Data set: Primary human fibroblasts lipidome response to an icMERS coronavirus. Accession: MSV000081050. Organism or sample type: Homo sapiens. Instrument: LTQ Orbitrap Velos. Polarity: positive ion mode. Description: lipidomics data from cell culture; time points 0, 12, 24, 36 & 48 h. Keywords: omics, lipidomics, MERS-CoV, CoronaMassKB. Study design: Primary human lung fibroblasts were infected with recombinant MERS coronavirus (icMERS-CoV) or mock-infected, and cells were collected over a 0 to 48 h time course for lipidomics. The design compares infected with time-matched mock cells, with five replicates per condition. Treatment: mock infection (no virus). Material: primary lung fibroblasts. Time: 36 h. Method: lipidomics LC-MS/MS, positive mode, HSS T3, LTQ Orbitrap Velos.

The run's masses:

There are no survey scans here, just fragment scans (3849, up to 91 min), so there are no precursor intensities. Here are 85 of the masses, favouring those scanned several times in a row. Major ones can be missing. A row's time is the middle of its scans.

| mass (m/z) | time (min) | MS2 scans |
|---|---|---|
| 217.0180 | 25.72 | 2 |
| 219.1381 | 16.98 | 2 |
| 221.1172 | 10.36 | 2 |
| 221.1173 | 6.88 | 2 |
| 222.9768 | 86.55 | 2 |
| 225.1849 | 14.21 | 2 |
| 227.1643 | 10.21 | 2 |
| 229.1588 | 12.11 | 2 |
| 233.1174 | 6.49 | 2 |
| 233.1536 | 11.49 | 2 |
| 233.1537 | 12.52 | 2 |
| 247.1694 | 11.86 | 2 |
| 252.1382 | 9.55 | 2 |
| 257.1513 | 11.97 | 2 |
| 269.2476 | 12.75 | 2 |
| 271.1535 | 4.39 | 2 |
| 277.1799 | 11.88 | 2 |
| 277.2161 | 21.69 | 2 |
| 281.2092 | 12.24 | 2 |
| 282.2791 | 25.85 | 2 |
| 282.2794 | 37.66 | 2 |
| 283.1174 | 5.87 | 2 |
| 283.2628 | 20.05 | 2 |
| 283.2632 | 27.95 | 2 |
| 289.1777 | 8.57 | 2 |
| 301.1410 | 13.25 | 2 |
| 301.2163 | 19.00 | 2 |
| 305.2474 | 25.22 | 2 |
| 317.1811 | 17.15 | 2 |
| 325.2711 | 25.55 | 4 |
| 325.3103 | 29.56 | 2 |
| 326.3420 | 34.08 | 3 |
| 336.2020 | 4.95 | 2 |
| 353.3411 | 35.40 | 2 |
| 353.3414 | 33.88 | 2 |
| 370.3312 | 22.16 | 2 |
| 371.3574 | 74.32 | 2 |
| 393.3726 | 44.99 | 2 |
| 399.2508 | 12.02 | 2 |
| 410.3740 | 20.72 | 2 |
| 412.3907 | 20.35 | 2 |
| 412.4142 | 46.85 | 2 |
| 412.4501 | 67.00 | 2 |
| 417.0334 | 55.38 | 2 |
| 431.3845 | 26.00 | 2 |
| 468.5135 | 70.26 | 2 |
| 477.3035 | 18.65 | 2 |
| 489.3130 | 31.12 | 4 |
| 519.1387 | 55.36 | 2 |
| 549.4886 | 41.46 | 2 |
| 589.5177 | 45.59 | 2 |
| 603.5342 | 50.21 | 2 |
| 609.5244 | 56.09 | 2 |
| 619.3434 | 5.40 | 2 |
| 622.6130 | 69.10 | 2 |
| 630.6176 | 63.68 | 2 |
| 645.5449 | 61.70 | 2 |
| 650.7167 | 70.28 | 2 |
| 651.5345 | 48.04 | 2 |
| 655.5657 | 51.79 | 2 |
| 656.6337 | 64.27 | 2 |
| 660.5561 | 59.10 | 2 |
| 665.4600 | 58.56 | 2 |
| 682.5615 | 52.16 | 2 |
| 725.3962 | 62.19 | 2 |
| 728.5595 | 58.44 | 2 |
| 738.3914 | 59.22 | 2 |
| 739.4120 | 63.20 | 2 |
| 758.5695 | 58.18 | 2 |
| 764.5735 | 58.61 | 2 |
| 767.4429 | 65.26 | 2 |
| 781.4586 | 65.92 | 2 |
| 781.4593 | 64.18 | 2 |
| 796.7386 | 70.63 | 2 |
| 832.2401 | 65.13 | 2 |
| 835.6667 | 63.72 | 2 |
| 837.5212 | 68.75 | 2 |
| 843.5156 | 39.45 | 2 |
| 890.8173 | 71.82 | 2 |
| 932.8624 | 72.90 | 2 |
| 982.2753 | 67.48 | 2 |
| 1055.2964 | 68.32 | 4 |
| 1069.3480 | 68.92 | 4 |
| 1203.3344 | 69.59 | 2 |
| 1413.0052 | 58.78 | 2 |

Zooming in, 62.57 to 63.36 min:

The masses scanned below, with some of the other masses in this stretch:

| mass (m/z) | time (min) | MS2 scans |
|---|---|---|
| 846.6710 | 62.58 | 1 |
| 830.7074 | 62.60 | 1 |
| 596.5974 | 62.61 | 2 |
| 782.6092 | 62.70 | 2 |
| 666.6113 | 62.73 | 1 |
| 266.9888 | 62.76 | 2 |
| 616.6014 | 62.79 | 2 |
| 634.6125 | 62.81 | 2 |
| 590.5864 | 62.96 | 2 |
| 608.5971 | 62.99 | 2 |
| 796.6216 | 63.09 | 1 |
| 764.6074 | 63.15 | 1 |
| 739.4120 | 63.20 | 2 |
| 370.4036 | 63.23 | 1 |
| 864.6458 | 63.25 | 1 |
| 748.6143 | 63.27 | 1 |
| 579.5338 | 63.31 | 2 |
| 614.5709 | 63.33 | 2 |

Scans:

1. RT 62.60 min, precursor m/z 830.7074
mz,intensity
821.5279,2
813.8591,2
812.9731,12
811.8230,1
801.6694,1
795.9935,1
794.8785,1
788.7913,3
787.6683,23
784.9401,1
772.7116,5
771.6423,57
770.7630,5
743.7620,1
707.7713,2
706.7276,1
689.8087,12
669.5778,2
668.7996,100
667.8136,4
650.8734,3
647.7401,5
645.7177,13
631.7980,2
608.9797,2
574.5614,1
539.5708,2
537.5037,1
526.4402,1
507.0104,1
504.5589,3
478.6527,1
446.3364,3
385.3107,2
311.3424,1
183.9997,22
Ion formula probably C48H96NO9+. This scan alone may not settle the call. Some main peaks are unassigned, so the spectrum may be mixed.

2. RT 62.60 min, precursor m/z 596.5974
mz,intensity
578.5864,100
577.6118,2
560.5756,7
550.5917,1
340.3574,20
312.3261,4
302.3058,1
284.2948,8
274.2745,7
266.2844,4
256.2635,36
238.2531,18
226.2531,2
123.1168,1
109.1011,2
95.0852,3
Probably Cer 38:0;O2, C38H77NO3, as [M+H]+.
Fragment ions:
- m/z 238.2531 C16H32N+
- m/z 256.2635 C16H34NO+
- m/z 274.2745 C16H36NO2+
- m/z 284.2948 C18H38NO+
- m/z 312.3261 C20H42NO+
- m/z 340.3574 C22H46NO+
- m/z 560.5756 C38H74NO+ (loss of 2 H2O)
- m/z 578.5864 C38H76NO2+ (loss of H2O)

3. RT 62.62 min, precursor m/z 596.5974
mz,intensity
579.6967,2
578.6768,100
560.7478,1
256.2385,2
Ion formula probably C38H78NO3+. Some main peaks are unassigned, so the spectrum may be mixed.

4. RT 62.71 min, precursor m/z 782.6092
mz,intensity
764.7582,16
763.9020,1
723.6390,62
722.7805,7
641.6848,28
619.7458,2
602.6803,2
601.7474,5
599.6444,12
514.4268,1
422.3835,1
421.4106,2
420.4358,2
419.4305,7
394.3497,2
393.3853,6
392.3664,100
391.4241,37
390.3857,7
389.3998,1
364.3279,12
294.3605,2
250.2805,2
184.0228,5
Ion formula C45H85NO7P+; adduct and structure open. This scan alone may not settle the call.

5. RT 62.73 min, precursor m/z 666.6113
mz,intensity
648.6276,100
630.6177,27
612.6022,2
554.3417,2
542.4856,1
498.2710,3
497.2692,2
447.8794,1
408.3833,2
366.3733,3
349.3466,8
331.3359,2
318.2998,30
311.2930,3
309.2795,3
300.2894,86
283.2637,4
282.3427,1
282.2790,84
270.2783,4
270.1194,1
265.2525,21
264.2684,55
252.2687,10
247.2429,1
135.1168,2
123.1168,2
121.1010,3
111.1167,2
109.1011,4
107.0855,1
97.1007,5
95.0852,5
By mass alone: 97.1007 C7H13+, 95.0852 C7H11+.

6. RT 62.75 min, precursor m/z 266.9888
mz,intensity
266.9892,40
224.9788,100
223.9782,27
Reads as inorganic or metal-containing ion.

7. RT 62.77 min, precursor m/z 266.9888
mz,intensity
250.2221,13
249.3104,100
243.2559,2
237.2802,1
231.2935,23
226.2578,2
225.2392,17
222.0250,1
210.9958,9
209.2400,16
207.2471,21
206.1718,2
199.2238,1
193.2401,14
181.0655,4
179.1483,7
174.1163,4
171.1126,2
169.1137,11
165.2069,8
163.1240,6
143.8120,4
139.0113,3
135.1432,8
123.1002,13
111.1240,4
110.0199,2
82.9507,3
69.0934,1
Reads as inorganic or metal-containing ion. This scan alone may not settle the call.

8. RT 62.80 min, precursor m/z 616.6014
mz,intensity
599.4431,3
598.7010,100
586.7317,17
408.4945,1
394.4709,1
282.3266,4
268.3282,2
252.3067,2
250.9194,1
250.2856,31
Ion formula C41H78NO2+; adduct and structure open. This scan alone may not settle the call. Some main peaks are unassigned, so the spectrum may be mixed.

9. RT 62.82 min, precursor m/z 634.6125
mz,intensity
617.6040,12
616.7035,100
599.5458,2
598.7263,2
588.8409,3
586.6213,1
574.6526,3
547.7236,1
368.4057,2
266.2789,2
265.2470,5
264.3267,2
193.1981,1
Ion formula C41H80NO3+; adduct and structure open. This scan alone may not settle the call. Some main peaks are unassigned, so the spectrum may be mixed.

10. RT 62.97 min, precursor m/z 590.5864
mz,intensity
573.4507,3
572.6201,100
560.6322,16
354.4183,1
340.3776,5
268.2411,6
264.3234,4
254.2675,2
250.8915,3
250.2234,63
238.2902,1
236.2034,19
Ion formula C39H76NO2+; adduct and structure open. This scan alone may not settle the call. Some main peaks are unassigned, so the spectrum may be mixed.

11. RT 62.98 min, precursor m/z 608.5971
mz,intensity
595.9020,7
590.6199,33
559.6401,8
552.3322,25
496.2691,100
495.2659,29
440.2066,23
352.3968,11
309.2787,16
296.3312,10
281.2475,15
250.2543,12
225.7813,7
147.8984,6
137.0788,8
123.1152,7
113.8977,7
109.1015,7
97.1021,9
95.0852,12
Ion formula probably C39H78NO3+.

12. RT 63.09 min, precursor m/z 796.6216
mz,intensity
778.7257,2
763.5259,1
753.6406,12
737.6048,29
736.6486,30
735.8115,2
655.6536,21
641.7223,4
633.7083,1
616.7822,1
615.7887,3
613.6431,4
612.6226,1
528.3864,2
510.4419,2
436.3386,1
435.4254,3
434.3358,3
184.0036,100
A weak lead: PC 38:2, C46H88NO8P, [M+H-H2O]+.
Fragment ions:
- m/z 737.6048 C44H84NO5P+•

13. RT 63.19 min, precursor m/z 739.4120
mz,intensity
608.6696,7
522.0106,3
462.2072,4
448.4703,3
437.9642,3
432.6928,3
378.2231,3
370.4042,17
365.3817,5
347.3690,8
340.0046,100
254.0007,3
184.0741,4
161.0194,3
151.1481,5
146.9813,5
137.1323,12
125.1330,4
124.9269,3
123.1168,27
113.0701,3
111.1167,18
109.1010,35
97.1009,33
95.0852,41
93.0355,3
By mass alone: 137.1323 C10H17+, 123.1168 C9H15+, 111.1167 C8H15+, 109.1010 C8H13+, 97.1009 C7H13+, 95.0852 C7H11+.

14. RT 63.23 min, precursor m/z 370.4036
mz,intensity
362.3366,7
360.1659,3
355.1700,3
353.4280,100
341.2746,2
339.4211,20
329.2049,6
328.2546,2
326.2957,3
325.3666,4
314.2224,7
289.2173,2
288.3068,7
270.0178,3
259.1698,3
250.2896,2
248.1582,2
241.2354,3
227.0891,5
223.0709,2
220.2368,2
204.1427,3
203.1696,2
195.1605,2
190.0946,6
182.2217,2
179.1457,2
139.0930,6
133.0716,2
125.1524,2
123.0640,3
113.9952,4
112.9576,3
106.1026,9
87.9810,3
Ion formula probably C24H52NO+. This scan alone may not settle the call. Some main peaks are unassigned, so the spectrum may be mixed.

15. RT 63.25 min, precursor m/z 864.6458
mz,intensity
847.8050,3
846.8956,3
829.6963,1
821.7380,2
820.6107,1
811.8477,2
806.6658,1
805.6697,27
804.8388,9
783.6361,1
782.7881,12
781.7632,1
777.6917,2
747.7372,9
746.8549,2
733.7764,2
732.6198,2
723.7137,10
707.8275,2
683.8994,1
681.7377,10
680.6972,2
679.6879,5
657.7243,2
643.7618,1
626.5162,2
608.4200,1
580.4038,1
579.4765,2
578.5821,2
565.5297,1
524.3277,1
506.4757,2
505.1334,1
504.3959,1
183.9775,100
Ion formula probably C50H91NO8P+.

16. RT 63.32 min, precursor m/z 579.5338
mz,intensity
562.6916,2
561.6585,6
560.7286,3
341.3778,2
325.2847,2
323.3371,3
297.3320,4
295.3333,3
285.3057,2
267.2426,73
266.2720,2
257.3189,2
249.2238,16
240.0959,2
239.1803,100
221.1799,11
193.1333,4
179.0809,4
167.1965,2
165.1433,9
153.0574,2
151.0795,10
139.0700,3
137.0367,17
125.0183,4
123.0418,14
Ion formula C37H71O4+; adduct and structure open. This scan alone may not settle the call.

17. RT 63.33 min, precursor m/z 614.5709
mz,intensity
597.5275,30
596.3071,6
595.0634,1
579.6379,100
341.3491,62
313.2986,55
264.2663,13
Ion formula probably C37H76NO5+. This scan alone may not settle the call.

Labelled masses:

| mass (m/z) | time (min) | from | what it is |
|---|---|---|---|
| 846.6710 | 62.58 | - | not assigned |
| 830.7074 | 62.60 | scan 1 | tentatively C48H96NO9+ (the spectrum may be mixed) |
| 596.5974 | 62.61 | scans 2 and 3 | likely Cer 38:0;O2, C38H77NO3 [M+H]+ |
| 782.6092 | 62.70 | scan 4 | probably C45H85NO7P+ |
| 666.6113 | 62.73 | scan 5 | not assigned |
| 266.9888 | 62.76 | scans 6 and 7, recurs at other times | probably an inorganic or metal-containing ion (perhaps background, or a peak's tail) |
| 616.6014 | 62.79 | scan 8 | probably C41H78NO2+ (the spectrum may be mixed) |
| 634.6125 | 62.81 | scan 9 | probably C41H80NO3+ (the spectrum may be mixed) |
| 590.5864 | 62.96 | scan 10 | probably C39H76NO2+ (the spectrum may be mixed) |
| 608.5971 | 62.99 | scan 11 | tentatively C39H78NO3+ |
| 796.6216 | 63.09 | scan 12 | tentatively PC 38:2, C46H88NO8P [M+H-H2O]+ |
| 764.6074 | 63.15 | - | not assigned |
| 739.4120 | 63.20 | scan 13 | not assigned |
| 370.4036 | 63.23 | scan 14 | tentatively C24H52NO+ (the spectrum may be mixed) |
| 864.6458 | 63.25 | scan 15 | tentatively C50H91NO8P+ |
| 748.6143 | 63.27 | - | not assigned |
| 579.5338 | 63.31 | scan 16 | probably C37H71O4+ |
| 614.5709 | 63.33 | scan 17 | tentatively C37H76NO5+ |